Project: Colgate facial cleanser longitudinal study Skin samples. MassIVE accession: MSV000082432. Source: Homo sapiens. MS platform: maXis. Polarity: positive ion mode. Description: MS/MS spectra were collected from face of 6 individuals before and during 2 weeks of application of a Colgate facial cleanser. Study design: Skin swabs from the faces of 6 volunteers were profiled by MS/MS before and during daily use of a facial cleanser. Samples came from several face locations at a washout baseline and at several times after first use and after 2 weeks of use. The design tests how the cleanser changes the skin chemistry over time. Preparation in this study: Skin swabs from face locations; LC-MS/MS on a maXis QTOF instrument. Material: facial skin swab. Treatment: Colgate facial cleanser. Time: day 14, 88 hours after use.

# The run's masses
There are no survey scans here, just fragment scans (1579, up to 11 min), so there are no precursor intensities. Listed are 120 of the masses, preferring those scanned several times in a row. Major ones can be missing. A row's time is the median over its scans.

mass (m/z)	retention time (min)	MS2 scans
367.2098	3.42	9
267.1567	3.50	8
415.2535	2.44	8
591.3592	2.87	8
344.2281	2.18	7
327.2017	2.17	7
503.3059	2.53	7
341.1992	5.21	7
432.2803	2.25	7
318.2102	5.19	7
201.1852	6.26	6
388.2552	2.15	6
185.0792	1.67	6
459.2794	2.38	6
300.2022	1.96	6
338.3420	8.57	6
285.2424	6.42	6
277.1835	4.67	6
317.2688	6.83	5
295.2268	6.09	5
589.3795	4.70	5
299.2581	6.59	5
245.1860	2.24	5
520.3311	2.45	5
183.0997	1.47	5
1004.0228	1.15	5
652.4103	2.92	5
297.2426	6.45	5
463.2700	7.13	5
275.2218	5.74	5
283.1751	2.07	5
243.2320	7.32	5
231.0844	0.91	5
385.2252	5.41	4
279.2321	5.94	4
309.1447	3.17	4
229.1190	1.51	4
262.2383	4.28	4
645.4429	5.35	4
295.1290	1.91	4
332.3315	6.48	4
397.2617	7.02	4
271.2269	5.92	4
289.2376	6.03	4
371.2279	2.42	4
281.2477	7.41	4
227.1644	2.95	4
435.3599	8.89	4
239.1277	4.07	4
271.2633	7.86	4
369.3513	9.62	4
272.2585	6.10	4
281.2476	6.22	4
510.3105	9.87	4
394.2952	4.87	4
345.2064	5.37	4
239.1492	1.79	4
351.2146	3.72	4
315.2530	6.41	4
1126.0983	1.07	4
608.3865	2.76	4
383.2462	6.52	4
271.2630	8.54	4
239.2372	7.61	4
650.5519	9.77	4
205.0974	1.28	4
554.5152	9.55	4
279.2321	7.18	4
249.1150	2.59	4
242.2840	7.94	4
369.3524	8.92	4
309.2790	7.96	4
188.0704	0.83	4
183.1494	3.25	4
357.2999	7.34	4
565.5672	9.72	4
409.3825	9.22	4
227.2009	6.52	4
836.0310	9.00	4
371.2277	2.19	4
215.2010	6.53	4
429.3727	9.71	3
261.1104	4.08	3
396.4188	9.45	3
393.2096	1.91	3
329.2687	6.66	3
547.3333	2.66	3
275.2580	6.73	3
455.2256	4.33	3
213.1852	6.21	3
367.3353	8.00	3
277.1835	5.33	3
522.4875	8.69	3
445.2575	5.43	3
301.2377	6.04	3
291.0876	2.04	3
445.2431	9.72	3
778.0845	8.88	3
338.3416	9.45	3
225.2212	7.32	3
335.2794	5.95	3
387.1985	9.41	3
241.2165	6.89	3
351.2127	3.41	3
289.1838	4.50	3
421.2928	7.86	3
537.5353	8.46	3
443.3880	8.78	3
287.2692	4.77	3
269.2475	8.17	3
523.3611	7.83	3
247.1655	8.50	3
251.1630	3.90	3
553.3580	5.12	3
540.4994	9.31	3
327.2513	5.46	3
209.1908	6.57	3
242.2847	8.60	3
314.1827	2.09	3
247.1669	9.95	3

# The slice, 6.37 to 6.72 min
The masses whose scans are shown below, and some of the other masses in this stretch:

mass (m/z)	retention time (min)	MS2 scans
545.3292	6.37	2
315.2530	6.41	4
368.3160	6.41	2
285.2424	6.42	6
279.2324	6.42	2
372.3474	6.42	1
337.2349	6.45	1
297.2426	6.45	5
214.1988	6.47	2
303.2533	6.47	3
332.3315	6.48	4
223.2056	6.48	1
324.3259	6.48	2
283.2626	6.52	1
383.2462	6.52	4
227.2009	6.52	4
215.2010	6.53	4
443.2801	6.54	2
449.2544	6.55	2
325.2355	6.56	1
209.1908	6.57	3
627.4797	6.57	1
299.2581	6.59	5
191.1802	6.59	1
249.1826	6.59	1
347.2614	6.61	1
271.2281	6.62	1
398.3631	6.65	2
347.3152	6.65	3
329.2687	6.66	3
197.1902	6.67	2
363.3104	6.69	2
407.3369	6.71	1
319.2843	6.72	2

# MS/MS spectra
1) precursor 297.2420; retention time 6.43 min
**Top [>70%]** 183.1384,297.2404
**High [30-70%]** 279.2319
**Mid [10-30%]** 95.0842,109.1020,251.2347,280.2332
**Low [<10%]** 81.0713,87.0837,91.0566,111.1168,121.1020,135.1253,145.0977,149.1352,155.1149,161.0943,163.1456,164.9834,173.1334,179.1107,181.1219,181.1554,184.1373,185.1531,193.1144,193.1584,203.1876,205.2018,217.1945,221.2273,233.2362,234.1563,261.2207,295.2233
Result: The ion is C18H33O3+. (p = 0.99).
Peak formulas, by exact mass: 297.2404 precursor; 279.2319 C18H31O2+ (H2O lost); 261.2207 C18H29O+ (2 H2O lost); 251.2347 C17H31O+ (CH2O2 lost); 221.2273 C16H29+ (C2H4O3 lost); 183.1384 C11H19O2+ (C7H14O lost); 121.1020 C9H13+ (C9H20O3 lost); 111.1168 C8H15+ (C10H18O3 lost); 109.1020 C8H13+ (C10H20O3 lost); 95.0842 C7H11+

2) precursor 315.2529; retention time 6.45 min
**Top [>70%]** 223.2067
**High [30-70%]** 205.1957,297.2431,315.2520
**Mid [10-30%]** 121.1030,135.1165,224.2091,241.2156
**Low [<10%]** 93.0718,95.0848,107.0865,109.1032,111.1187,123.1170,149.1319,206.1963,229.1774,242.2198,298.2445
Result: C18H35O4+; most likely C18H34O4 as [M+H]+. No structure assigned. (p = 0.95).
Peak formulas, by exact mass: 315.2520 precursor; 297.2431 C18H33O3+ (H2O lost); 241.2156 C15H29O2+ (C3H6O2 lost); 223.2067 C15H27O+ (C3H8O3 lost); 205.1957 C15H25+; 149.1319 C11H17+; 135.1165 C10H15+; 123.1170 C9H15+ (C9H20O4 lost)

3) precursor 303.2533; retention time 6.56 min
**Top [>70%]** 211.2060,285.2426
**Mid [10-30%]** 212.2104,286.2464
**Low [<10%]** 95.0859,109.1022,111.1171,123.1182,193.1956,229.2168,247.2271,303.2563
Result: [M+H]+ of MG 14:0, C17H34O4; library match, given at the level the spectrum supports. The spectrum gives chain length, not branching or attachment site.
Peak formulas, by exact mass: 285.2426 C17H33O3+ (H2O lost); 247.2271 C14H31O3+ (C3H4O lost); 229.2168 C14H29O2+ (C3H6O2 lost); 211.2060 C14H27O+ (C3H8O3 lost); 193.1956 C14H25+; 111.1171 C8H15+ (C9H20O4 lost); 109.1022 C8H13+; 95.0859 C7H11+

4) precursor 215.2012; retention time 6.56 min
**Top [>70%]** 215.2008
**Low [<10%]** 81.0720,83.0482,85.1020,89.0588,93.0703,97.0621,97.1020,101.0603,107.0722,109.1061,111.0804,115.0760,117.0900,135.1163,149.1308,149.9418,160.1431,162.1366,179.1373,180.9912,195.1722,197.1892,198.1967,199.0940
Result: C13H27O2+; most likely C13H26O2 as [M+H]+. No structure assigned. (p = 0.87). Class: Fatty Acyls.
Candidates for C13H26O2 [M+H]+, with the chance of each: Undecyl acetate, CCCCCCCCCCCOC(C)=O: 0.15; 9,10-dimethylundecanoic acid, CC(C)C(C)CCCCCCCC(=O)O: 0.05; not listed: 0.80
Peak formulas, by exact mass: 215.2008 precursor; 197.1892 C13H25O+ (H2O lost); 135.1163 C10H15+; 117.0900 C6H13O2+ (C7H14 lost); 115.0760 C6H11O2+ (C7H16 lost); 111.0804 C7H11O+; 101.0603 C5H9O2+ (C8H18 lost); 97.1020 C7H13+ (C6H14O2 lost); 93.0703 C7H9+; 85.1020 C6H13+ (C7H14O2 lost); 83.0482 C5H7O+

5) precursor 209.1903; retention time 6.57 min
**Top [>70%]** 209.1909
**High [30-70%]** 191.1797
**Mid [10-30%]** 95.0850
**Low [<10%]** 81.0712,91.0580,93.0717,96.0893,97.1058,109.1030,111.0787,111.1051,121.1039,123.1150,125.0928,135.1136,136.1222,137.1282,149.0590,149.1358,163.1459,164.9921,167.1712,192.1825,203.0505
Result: C14H25O+; most likely C14H26O2 as [M+H-H2O]+. No structure assigned. A better scan would help confirm this. (p = 0.78).
Peak formulas, by exact mass: 209.1909 precursor; 191.1797 C14H23+ (H2O lost); 95.0850 C7H11+ (C7H14O lost)

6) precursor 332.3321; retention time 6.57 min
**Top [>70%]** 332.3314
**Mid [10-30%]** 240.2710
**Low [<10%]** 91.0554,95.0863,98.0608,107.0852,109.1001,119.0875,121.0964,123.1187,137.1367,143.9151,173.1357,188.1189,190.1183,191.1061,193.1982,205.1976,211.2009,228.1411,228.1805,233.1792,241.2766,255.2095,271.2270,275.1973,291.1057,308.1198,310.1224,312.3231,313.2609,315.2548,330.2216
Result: Best ion formula, uncertain: C23H42N+.

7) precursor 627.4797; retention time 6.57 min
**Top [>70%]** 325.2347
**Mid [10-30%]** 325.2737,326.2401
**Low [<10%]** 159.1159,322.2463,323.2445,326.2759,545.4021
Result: The ion is C34H68NaO8+. A better scan would help confirm this. (p = 0.97).
Peak formulas, by exact mass: 325.2737 C20H37O3+; 323.2445 C16H35O6+

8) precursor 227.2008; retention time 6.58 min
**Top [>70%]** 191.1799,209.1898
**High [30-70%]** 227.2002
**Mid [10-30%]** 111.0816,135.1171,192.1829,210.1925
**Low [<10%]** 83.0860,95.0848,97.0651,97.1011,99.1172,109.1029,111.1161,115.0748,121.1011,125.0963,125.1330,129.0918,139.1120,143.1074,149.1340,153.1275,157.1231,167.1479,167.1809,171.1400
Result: [M+H]+ of C14H26O2; a weak lead is delta-Tetradecalactone, CCCCCCCCCC1CCCC(=O)O1 or something close to it. (p = 0.51).
Candidates for C14H26O2 [M+H]+, with the chance of each: delta-Tetradecalactone, CCCCCCCCCC1CCCC(=O)O1: 0.36; gamma-Tetradecalactone, CCCCCCCCCCC1CCC(=O)O1: 0.07; 8-heptyloxocan-2-one, CCCCCCCC1CCCCCC(=O)O1: 0.04; not listed: 0.53
Peak formulas, by exact mass: 227.2002 precursor; 209.1898 C14H25O+ (H2O lost); 191.1799 C14H23+ (2 H2O lost); 157.1231 C9H17O2+ (C5H10 lost); 153.1275 C10H17O+ (C4H10O lost); 143.1074 C8H15O2+ (C6H12 lost); 139.1120 C9H15O+ (C5H12O lost); 129.0918 C7H13O2+ (C7H14 lost); 125.1330 C9H17+ (C5H10O2 lost); 125.0963 C8H13O+ (C6H14O lost); 121.1011 C9H13+; 111.1161 C8H15+ (C6H12O2 lost); 111.0816 C7H11O+ (C7H16O lost); 97.1011 C7H13+ (C7H14O2 lost); 97.0651 C6H9O+ (C8H18O lost); 95.0848 C7H11+ (C7H16O2 lost); 83.0860 C6H11+ (C8H16O2 lost)

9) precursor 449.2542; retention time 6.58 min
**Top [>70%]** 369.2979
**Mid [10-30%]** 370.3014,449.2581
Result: [M+Na]+ of C20H42O7S; probably 2-[2-(2-tetradecoxyethoxy)ethoxy]ethyl hydrogen sulfate, CCCCCCCCCCCCCCOCCOCCOCCOS(=O)(=O)O or a near isomer. (p = 0.79).
Peak formulas, by exact mass: 449.2581 precursor; 369.2979 C20H42NaO4+ (SO3 lost)

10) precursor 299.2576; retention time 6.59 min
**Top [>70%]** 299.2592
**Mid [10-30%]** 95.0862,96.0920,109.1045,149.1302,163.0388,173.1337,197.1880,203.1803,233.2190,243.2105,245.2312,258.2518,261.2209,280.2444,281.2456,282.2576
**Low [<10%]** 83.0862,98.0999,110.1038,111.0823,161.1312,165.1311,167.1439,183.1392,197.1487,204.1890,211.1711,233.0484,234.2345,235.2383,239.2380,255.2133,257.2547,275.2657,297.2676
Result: Best ion formula, uncertain: C18H35O3+.

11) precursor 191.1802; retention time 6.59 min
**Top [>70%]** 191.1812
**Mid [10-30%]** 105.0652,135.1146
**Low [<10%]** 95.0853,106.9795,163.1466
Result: Comes out with scan 8, and together they fit one molecule, C14H26O2, as [M+H]+ there and [M+H-2H2O]+ here. From this scan alone: Low-mass fragments fit 95.0853 C7H11+.

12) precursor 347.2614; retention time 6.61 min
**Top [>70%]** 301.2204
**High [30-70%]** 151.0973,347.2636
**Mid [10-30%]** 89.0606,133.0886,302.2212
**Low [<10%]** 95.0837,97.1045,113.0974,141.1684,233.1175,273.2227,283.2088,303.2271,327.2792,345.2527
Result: Neutral losses: C2H6O to 301.2204. Low-mass fragments fit 89.0606 C4H9O2+.

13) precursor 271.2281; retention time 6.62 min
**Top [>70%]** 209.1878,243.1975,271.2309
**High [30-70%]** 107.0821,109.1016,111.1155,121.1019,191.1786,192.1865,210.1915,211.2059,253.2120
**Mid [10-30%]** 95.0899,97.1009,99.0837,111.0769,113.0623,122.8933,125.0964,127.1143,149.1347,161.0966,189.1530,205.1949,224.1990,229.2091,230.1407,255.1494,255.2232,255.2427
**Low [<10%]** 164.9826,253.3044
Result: Neutral losses: C2H4 to 243.1975, C2H4O2 to 211.2059. Low-mass fragments fit 109.1016 C8H13+, 97.1009 C7H13+.

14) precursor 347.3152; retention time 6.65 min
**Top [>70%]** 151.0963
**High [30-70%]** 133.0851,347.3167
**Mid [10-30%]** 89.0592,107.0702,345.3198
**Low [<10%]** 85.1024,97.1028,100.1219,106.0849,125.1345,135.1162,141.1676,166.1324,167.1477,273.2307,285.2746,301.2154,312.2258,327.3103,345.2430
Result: [M+H]+ of C20H42O4; a weak lead is 2-[2-(2-tetradecoxyethoxy)ethoxy]ethanol, CCCCCCCCCCCCCCOCCOCCOCCO or something close to it. (p = 0.58). Class: Organooxygen compounds. A better scan would help confirm this.
Peak formulas, by exact mass: 347.3167 precursor; 151.0963 C6H15O4+ (C14H28 lost); 107.0702 C4H11O3+; 85.1024 C6H13+

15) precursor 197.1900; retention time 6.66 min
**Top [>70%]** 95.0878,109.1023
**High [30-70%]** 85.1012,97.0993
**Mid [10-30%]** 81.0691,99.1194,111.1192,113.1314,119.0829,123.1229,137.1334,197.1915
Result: The ion is C13H25O+. A better scan would help confirm this.

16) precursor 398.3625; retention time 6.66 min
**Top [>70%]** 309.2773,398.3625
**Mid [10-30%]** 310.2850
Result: [M]+ of C24H48NO3; a weak lead is CCCCCCCCC=CCCCCCCCC(=O)OCC[N+](C)(C)CCO or something close to it. (p = 0.57). Class: Fatty Acyls.
Peak formulas, by exact mass: 398.3625 precursor; 309.2773 C20H37O2+ (C4H11NO lost)

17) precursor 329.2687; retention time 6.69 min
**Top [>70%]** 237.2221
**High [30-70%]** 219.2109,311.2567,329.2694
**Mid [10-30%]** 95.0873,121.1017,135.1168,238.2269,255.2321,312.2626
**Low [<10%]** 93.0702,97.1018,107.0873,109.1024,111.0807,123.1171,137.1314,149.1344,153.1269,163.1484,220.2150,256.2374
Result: Likely the lipid MG 16:1 (C19H36O4, [M+H]+). (p = 0.78).
Peak formulas, by exact mass: 329.2694 precursor; 311.2567 C19H35O3+ (H2O lost); 255.2321 C16H31O2+ (C3H6O2 lost); 237.2221 C16H29O+ (C3H8O3 lost); 219.2109 C16H27+; 163.1484 C12H19+; 153.1269 C10H17O+ (C9H20O3 lost); 137.1314 C10H17+ (C9H20O4 lost); 135.1168 C10H15+; 123.1171 C9H15+; 121.1017 C9H13+; 111.0807 C7H11O+; 97.1018 C7H13+; 93.0702 C7H9+

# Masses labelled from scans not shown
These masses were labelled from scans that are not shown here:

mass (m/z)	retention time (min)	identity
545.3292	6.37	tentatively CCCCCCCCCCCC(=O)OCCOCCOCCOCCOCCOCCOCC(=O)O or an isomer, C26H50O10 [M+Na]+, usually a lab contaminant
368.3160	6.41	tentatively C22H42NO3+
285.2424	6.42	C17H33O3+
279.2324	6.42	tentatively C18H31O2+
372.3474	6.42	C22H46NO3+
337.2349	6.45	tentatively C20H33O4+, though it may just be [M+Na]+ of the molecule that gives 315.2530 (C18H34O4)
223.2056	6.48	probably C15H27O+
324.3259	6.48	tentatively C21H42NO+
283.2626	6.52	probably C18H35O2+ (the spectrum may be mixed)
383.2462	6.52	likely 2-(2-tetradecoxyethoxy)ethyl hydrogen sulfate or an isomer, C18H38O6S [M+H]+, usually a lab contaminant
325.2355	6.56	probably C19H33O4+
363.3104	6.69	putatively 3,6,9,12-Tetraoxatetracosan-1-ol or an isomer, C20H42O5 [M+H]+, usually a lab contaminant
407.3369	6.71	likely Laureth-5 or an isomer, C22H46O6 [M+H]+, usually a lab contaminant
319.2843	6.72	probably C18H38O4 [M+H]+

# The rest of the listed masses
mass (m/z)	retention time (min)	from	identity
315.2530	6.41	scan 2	probably C18H34O4 [M+H]+
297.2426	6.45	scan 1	C18H33O3+
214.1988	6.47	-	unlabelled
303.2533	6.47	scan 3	putatively MG 14:0, C17H34O4 [M+H]+
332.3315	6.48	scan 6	tentatively C23H42N+
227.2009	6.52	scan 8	tentatively delta-Tetradecalactone or an isomer, C14H26O2 [M+H]+
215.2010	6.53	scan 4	probably C13H26O2 [M+H]+
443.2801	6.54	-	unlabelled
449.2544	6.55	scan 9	likely 2-[2-(2-tetradecoxyethoxy)ethoxy]ethyl hydrogen sulfate or an isomer, C20H42O7S [M+Na]+, usually a lab contaminant
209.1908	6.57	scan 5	probably C14H26O2 [M+H-H2O]+
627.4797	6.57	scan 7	probably C34H68NaO8+
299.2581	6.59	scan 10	tentatively C18H35O3+
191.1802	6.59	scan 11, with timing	probably [M+H-2H2O]+ of the molecule that gives 227.2009 (tentatively delta-Tetradecalactone or an isomer)
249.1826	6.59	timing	probably [M+Na]+ of the molecule that gives 227.2009 (tentatively delta-Tetradecalactone or an isomer)
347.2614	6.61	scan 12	unlabelled
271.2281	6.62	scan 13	unlabelled
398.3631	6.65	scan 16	tentatively CCCCCCCCC=CCCCCCCCC(=O)OCC[N+](C)(C)CCO or an isomer, C24H48NO3 [M]+, usually a lab contaminant
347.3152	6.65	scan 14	tentatively 2-[2-(2-tetradecoxyethoxy)ethoxy]ethanol or an isomer, C20H42O4 [M+H]+, usually a lab contaminant
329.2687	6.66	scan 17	likely MG 16:1, C19H36O4 [M+H]+
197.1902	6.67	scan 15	probably C13H25O+

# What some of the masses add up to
- At 6.52 min, 3 masses probably come from one molecule, tentatively delta-Tetradecalactone or an isomer (C14H26O2): 227.2009 [M+H]+, 249.1826 [M+Na]+ and 191.1802 [M+H-2H2O]+.